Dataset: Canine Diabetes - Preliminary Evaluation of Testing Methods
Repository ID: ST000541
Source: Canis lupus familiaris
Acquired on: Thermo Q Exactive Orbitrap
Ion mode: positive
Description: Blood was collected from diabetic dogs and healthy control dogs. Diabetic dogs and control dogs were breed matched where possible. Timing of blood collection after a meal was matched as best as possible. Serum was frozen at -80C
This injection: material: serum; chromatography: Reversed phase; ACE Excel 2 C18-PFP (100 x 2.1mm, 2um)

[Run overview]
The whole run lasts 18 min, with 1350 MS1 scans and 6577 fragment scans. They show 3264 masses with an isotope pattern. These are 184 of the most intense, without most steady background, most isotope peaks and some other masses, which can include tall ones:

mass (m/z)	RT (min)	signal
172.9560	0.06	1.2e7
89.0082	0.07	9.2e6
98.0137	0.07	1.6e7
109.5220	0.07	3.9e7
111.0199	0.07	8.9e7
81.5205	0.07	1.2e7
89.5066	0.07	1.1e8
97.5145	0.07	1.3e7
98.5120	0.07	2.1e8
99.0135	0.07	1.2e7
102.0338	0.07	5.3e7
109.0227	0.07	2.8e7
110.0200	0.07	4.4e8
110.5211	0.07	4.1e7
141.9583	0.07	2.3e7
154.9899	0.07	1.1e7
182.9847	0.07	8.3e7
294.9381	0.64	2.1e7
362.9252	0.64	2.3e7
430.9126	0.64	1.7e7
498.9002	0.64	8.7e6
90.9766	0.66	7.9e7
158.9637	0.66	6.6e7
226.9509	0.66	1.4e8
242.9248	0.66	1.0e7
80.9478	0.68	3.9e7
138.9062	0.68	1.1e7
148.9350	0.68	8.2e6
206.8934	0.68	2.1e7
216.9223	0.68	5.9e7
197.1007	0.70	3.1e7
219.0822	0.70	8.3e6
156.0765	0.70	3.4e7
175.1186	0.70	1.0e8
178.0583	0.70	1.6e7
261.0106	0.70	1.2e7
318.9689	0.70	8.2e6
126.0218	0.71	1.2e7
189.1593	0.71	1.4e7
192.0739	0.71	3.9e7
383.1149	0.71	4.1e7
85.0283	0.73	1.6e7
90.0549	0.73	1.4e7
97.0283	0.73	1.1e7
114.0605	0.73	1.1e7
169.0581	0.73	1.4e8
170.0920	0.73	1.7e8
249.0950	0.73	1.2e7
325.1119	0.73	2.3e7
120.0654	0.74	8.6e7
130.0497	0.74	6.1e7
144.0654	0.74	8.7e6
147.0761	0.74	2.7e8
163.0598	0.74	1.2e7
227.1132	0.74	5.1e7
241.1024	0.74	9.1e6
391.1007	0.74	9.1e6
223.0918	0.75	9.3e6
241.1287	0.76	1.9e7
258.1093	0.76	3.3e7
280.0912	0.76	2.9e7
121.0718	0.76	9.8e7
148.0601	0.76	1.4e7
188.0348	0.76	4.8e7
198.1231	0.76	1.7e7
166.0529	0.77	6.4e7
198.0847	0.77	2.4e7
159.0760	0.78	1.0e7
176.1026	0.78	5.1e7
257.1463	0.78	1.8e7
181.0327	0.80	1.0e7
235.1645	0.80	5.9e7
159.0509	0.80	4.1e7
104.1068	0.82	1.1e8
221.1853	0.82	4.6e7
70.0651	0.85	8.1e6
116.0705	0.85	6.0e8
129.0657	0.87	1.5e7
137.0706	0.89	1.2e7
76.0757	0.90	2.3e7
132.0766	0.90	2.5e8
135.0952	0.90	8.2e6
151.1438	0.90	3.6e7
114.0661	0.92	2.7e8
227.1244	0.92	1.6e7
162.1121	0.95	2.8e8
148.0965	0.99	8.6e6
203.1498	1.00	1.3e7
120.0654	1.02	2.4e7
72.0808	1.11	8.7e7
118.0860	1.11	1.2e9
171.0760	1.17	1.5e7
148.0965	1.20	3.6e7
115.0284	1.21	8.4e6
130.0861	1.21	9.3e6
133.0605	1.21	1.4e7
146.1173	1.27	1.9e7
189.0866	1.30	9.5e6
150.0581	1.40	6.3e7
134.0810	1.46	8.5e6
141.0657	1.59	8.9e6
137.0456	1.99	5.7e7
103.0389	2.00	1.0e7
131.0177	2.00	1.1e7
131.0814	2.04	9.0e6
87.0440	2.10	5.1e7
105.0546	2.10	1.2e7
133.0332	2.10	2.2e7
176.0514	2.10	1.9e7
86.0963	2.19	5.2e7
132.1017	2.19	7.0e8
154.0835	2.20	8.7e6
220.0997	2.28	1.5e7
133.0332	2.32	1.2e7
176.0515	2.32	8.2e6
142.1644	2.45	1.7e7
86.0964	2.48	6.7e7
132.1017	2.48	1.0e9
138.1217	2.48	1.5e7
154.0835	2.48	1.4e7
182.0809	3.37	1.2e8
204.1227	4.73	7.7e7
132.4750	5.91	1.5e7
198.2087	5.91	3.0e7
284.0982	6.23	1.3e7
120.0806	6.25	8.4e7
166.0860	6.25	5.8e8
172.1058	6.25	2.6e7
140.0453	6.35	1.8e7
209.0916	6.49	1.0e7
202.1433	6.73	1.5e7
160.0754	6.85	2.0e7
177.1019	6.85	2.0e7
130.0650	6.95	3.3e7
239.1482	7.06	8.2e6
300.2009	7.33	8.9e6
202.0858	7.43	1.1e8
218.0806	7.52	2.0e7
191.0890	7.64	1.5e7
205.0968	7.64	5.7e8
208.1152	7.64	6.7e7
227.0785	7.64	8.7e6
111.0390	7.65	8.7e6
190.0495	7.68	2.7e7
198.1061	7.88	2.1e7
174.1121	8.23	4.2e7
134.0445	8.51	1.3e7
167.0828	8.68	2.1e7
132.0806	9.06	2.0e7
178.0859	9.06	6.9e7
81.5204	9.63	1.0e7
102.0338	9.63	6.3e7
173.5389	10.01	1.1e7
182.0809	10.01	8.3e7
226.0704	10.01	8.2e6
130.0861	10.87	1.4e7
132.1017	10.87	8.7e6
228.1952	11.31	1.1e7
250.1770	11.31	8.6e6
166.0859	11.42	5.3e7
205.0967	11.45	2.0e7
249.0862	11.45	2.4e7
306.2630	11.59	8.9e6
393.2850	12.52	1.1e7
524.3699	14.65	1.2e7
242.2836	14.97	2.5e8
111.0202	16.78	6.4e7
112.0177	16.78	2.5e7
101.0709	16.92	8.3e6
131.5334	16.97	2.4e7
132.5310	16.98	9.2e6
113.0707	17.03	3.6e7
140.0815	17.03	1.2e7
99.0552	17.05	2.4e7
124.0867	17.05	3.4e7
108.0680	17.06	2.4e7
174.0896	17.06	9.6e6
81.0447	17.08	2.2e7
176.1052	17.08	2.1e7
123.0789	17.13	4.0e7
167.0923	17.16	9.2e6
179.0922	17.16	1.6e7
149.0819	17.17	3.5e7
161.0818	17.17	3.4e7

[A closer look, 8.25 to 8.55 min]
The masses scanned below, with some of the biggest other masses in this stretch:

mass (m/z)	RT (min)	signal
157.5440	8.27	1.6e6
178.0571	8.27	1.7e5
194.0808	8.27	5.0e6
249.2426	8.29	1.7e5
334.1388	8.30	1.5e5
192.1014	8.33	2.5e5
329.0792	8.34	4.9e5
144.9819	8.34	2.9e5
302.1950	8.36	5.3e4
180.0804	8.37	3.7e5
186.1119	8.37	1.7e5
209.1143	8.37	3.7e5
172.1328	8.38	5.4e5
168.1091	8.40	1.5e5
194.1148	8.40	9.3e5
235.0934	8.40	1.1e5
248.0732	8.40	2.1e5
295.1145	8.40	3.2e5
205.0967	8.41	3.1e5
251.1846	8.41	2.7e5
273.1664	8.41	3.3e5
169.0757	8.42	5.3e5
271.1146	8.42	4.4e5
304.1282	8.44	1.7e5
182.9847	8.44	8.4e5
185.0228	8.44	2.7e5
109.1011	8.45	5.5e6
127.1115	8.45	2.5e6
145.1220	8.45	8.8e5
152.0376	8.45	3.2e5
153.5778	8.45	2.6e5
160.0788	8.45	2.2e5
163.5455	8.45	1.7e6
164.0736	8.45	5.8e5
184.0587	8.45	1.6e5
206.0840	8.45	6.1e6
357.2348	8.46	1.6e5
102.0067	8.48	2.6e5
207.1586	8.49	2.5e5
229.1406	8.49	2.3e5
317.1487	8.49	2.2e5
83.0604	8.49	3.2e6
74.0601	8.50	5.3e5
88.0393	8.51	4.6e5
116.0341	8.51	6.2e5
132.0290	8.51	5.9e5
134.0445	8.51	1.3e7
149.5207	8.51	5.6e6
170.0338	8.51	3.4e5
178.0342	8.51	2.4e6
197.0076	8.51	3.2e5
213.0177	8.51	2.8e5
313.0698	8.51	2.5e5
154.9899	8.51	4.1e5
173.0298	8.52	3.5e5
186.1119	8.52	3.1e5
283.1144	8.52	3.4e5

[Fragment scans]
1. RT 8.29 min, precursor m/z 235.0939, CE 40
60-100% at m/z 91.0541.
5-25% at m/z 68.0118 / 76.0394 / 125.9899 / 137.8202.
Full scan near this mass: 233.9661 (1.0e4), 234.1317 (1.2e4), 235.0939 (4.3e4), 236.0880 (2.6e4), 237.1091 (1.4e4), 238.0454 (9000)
No confident match or formula.

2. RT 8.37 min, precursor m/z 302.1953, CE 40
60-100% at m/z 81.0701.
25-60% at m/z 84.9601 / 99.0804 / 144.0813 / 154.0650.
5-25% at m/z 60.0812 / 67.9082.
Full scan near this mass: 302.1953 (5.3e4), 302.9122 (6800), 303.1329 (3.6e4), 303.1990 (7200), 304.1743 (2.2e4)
Tentative composition C15H28NO5+.
Peak formulas, by exact mass:
  154.0650: C11H8N+
  144.0813: C10H10N+
  99.0804: C6H11O+
  81.0701: C6H9+
  60.0812: C3H10N+

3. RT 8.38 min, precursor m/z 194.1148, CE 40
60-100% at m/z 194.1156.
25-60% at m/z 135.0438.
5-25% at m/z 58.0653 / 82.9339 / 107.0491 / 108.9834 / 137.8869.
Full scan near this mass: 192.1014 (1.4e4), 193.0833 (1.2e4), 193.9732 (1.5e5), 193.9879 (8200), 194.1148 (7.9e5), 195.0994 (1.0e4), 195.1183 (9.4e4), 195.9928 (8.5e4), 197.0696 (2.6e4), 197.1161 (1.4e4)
Ion formula C9H17NNaO2+; adduct and structure open. This ion alone may not settle the call.

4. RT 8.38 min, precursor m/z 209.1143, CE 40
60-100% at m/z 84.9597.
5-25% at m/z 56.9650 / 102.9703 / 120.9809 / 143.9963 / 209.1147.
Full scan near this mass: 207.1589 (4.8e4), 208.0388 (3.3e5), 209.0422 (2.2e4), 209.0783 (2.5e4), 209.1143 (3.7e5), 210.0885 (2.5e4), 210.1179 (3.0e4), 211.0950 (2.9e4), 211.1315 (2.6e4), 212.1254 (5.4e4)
Tentative composition C10H18NaO3+. The call may need more than this one scan. Some main peaks are unassigned, so the spectrum may be mixed.

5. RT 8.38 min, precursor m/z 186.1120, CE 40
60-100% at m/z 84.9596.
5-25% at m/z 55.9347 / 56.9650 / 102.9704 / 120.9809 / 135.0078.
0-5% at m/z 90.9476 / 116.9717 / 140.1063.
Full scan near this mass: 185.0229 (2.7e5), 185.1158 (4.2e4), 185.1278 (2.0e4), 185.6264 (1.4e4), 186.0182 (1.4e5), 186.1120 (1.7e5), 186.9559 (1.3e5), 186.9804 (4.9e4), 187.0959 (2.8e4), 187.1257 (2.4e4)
Tentative composition C9H16NO3+. Some main peaks are unassigned, so the spectrum may be mixed. The spectrum may be mixed.

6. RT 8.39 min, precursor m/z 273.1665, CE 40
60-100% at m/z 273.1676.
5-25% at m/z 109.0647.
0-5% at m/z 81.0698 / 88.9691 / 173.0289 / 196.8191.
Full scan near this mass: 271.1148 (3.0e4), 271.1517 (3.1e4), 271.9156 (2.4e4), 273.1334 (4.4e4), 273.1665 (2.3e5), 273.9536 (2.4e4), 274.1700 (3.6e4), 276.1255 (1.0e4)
Ion formula C12H26NaO5+; adduct and structure open. This ion alone may not settle the call.

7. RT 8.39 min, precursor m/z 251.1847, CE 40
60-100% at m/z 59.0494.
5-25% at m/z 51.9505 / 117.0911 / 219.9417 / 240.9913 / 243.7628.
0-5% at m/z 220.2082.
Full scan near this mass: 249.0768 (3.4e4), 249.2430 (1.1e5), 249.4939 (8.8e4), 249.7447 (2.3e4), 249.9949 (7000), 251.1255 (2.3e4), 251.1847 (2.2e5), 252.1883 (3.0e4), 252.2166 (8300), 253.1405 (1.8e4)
[M+H]+ of C12H26O5; best candidate, uncertain: Tetrapropylene glycol, CC(O)COC(C)COC(C)COC(C)CO.
Peak formulas, by exact mass:
  117.0911: C6H13O2+
  59.0494: C3H7O+
Candidates for C12H26O5 [M+H]+, with the chance of each:
  Tetrapropylene glycol, CC(O)COC(C)COC(C)COC(C)CO 0.65
  CC(O)COC(C)COCC(C)OCC(C)O 0.05
  not listed 0.30

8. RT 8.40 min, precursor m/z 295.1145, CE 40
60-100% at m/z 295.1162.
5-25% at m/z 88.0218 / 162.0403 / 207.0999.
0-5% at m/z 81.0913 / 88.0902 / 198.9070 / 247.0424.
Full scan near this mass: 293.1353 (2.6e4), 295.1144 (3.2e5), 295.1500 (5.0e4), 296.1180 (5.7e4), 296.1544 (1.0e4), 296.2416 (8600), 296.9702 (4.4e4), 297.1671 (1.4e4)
Tentative composition C13H20NaO6+. This ion alone may not settle the call.

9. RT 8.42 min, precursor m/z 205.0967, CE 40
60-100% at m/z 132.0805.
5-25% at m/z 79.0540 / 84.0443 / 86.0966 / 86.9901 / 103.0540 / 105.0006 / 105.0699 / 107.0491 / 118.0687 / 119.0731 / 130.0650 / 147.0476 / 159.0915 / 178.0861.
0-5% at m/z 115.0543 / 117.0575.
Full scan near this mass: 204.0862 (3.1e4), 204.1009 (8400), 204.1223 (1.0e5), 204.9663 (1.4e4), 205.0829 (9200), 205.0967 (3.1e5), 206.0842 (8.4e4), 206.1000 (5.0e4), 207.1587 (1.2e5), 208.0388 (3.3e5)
C11H13N2O2+; most likely C11H12N2O2 as [M+H]+. No structure assigned.
Peak formulas, by exact mass:
  178.0861: C10H12NO2+
  159.0915: C10H11N2+
  132.0805: C9H10N+
  130.0650: C9H8N+
  119.0731: C8H9N+•
  115.0543: C9H7+
  107.0491: C7H7O+
  105.0699: C8H9+
  103.0540: C8H7+
  84.0443: C4H6NO+
  79.0540: C6H7+
Candidates for C11H12N2O2 [M+H]+, with the chance of each:
  N#CCNC(Cc1ccccc1)C(=O)O (in silico) 0.17
  not listed 0.83

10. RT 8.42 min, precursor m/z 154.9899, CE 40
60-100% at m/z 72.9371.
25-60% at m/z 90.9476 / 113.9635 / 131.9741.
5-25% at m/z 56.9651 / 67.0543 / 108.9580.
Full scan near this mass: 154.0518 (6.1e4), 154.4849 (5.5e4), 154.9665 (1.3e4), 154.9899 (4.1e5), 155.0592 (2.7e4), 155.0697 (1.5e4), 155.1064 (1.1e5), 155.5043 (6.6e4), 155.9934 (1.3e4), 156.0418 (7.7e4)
Reads as inorganic or metal-containing ion.

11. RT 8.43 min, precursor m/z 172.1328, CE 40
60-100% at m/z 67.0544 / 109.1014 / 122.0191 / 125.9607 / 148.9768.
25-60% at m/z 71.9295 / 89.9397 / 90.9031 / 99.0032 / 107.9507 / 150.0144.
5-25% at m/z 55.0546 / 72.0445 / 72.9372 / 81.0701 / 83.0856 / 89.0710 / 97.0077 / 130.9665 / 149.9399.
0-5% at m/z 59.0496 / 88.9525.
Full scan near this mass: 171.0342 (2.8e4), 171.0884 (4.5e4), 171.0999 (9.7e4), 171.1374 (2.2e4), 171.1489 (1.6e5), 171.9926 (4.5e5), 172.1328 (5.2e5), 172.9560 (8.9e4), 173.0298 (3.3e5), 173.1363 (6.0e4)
C9H18NO2+; most likely C9H14O2 as [M+NH4]+. No structure assigned. Some main peaks are unassigned, so the spectrum may be mixed.

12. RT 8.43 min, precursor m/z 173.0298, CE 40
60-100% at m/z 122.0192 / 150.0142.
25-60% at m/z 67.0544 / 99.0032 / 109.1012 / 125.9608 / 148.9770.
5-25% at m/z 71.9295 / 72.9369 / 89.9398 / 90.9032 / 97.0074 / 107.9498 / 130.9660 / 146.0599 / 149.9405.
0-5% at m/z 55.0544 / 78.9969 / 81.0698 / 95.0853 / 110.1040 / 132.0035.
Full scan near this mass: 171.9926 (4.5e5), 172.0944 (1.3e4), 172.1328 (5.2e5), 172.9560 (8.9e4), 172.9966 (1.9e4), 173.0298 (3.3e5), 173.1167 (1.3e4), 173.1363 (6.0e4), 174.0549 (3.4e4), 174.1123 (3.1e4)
Unknown.

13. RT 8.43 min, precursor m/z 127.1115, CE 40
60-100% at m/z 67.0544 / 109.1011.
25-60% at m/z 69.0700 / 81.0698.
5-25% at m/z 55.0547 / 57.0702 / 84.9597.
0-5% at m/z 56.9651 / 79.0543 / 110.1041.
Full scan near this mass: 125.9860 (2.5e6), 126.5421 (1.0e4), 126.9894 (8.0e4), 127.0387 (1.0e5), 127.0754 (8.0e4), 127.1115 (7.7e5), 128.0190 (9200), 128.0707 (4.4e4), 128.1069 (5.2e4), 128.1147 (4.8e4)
Ion formula C8H15O+; adduct and structure open.
Peak formulas, by exact mass:
  109.1011: C8H13+
  81.0698: C6H9+
  79.0543: C6H7+
  69.0700: C5H9+
  67.0544: C5H7+
  57.0702: C4H9+
  55.0547: C4H7+
Candidates, with the chance of each:
  sulcatone, CC(=O)CCC=C(C)C as [M+H]+ 0.21
  3,5-dimethylcyclohexanone, CC1CC(=O)CC(C)C1 as [M+H]+ 0.06
  3,3-dimethylcyclohexan-1-one, CC1(C)CCCC(=O)C1 as [M+H]+ 0.05
  1,2,2-trimethylcyclopentane-1,3-diol, CC1(O)CCC(O)C1(C)C as [M+H-H2O]+ 0.04
  3,4,5-trimethylcyclopentane-1,2-diol, CC1C(C)C(O)C(O)C1C as [M+H-H2O]+ 0.03
  not listed 0.61

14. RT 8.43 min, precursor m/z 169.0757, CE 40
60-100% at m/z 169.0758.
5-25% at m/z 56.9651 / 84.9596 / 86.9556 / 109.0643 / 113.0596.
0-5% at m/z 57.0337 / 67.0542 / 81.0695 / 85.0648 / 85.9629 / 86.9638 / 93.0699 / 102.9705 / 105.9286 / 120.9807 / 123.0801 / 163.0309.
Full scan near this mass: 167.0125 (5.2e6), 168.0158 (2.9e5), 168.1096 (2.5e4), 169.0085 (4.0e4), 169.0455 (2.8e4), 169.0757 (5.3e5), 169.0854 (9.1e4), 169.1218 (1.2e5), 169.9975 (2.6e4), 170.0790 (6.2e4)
No confident match or formula.

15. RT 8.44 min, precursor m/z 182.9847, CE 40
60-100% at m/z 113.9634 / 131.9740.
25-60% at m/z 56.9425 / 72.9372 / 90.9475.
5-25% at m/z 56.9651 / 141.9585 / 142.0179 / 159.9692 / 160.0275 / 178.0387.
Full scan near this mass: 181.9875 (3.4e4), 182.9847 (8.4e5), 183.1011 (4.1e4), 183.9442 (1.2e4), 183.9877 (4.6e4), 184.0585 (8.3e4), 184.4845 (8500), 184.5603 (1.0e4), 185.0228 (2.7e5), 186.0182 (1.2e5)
Reads as inorganic or metal-containing ion.

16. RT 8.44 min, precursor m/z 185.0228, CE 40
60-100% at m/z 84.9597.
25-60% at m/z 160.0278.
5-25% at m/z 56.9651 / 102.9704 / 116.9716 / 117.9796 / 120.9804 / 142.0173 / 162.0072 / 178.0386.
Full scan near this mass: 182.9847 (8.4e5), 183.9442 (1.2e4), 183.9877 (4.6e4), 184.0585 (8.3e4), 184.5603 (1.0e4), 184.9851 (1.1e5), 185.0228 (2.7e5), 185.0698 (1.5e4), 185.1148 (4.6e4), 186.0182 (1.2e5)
Reads as inorganic or metal-containing ion.

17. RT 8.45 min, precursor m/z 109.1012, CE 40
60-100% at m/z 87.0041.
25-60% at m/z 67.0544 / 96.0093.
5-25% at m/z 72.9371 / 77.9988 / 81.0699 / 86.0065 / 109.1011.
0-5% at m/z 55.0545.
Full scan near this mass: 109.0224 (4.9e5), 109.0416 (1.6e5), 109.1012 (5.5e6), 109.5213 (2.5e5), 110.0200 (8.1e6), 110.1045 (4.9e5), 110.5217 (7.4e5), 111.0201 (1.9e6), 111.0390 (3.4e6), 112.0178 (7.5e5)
Ion formula C8H13+; adduct and structure open. This ion alone may not settle the call. Some main peaks are unassigned, so the spectrum may be mixed.

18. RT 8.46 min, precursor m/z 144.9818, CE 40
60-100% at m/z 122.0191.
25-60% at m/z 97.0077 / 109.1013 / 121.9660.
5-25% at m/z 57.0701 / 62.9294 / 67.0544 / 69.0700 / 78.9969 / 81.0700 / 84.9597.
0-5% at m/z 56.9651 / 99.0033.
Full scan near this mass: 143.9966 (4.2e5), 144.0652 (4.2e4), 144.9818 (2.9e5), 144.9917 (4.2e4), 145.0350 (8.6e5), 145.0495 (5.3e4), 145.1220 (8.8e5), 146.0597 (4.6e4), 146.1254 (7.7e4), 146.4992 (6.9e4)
Reads as inorganic or metal-containing ion. This scan alone may not settle the call. The spectrum may be mixed.

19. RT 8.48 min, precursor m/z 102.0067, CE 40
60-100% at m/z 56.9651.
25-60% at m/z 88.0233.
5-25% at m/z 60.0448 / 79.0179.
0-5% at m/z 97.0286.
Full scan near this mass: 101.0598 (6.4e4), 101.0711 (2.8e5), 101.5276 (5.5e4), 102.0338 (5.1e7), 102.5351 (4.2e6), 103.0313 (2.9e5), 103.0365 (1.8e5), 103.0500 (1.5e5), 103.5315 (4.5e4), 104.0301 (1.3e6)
Not annotated. The spectrum may be mixed.

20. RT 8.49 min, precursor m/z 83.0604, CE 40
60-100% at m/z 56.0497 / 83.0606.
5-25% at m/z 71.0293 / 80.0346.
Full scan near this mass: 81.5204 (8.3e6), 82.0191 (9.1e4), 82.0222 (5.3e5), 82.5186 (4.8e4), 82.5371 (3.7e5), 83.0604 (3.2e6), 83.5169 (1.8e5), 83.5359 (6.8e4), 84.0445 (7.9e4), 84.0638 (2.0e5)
[M+H]+ of C4H6N2; best candidate, uncertain: Fomepizole, Cc1cn[nH]c1. This scan alone may not settle the call.
Peak formulas, by exact mass:
  83.0606: C4H7N2+ precursor
  56.0497: C3H6N+
Candidates for C4H6N2 [M+H]+, with the chance of each:
  Fomepizole, Cc1cn[nH]c1 0.61
  4-methylimidazole, Cc1cnc[nH]1 0.04
  1-Methylimidazole, Cn1ccnc1 0.03
  not listed 0.32

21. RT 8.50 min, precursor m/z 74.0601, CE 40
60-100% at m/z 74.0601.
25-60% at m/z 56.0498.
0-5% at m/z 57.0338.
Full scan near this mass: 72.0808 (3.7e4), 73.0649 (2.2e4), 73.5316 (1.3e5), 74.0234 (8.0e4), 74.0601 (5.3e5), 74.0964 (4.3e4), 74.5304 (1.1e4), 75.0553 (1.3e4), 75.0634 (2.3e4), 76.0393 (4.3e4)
[M+H]+ of C3H7NO; best candidate, uncertain: Aminoacetone, CC(=O)CN.
Peak formulas, by exact mass:
  74.0601: C3H8NO+ precursor
  57.0338: C3H5O+
  56.0498: C3H6N+
Candidates for C3H7NO [M+H]+, with the chance of each:
  Aminoacetone, CC(=O)CN 0.52
  not listed 0.48

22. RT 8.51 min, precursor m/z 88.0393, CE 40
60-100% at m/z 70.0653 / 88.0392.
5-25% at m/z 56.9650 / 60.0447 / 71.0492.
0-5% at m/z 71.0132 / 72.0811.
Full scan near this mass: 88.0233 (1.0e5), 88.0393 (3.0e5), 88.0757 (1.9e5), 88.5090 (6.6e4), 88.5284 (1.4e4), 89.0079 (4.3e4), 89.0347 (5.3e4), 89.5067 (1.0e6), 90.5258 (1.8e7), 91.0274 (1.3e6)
C3H6NO2+; most likely C3H5NO2 as [M+H]+. No structure assigned. The spectrum may be mixed.

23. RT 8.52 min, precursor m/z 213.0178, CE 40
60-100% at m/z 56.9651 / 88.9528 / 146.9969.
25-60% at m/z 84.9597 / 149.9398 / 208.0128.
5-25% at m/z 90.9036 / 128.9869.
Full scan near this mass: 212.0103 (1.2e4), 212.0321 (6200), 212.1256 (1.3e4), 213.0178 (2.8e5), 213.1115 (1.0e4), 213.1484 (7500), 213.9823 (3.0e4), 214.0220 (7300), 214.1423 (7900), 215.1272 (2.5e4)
Reads as inorganic or metal-containing ion.

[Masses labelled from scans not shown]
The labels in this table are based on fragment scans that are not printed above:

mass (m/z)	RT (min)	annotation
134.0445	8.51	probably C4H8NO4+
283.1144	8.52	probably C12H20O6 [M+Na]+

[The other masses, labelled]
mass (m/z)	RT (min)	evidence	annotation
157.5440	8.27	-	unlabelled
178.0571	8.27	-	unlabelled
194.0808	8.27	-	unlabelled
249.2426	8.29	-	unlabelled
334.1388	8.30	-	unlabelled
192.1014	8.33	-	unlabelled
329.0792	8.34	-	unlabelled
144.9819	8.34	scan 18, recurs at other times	probably an inorganic or metal-containing ion (perhaps background, or a peak's tail)
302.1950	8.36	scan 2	tentatively C15H28NO5+
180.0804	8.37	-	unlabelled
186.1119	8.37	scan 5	tentatively C9H16NO3+ (the spectrum may be mixed)
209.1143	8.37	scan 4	tentatively C10H18NaO3+ (the spectrum may be mixed)
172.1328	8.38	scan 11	probably C9H14O2 [M+NH4]+ (the spectrum may be mixed)
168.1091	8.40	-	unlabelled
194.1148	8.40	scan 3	probably C9H17NNaO2+
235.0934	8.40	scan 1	unlabelled
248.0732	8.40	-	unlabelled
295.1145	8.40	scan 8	tentatively C13H20NaO6+
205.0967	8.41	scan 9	probably C11H12N2O2 [M+H]+
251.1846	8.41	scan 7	tentatively Tetrapropylene glycol, C12H26O5 [M+H]+, usually a lab contaminant
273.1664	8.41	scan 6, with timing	probably [M+Na]+ of the molecule that gives 251.1846 (tentatively Tetrapropylene glycol), usually a lab contaminant
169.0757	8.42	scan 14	unlabelled
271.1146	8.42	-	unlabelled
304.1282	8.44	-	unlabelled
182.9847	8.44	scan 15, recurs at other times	probably an inorganic or metal-containing ion (perhaps background, or a peak's tail)
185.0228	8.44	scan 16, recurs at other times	probably an inorganic or metal-containing ion (perhaps background, or a peak's tail)
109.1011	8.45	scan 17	probably C8H13+ (the spectrum may be mixed)
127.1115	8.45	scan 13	C8H15O+
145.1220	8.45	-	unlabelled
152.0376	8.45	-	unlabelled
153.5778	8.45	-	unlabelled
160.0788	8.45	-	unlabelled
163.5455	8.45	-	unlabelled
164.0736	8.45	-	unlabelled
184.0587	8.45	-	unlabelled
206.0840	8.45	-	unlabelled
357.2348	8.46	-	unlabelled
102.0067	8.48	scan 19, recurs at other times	unlabelled (perhaps background, or a peak's tail)
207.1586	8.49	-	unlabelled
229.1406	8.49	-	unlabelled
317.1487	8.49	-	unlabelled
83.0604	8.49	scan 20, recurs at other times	tentatively Fomepizole, C4H6N2 [M+H]+ (perhaps background, or a peak's tail)
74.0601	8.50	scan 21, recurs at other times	tentatively Aminoacetone, C3H7NO [M+H]+ (perhaps background, or a peak's tail)
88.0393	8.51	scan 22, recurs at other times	probably C3H5NO2 [M+H]+ (the spectrum may be mixed) (perhaps background, or a peak's tail)
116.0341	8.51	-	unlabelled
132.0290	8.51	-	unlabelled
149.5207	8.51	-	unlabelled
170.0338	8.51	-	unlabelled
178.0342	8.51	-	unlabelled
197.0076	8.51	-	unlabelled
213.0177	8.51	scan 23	probably an inorganic or metal-containing ion
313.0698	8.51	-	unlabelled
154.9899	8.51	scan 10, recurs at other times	probably an inorganic or metal-containing ion (perhaps background, or a peak's tail)
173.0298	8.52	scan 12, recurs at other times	unlabelled (perhaps background, or a peak's tail)
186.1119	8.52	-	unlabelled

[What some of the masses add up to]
- At 8.41 min, 2 masses probably come from one molecule, tentatively Tetrapropylene glycol (C12H26O5), usually a lab contaminant: 251.1846 [M+H]+ and 273.1664 [M+Na]+.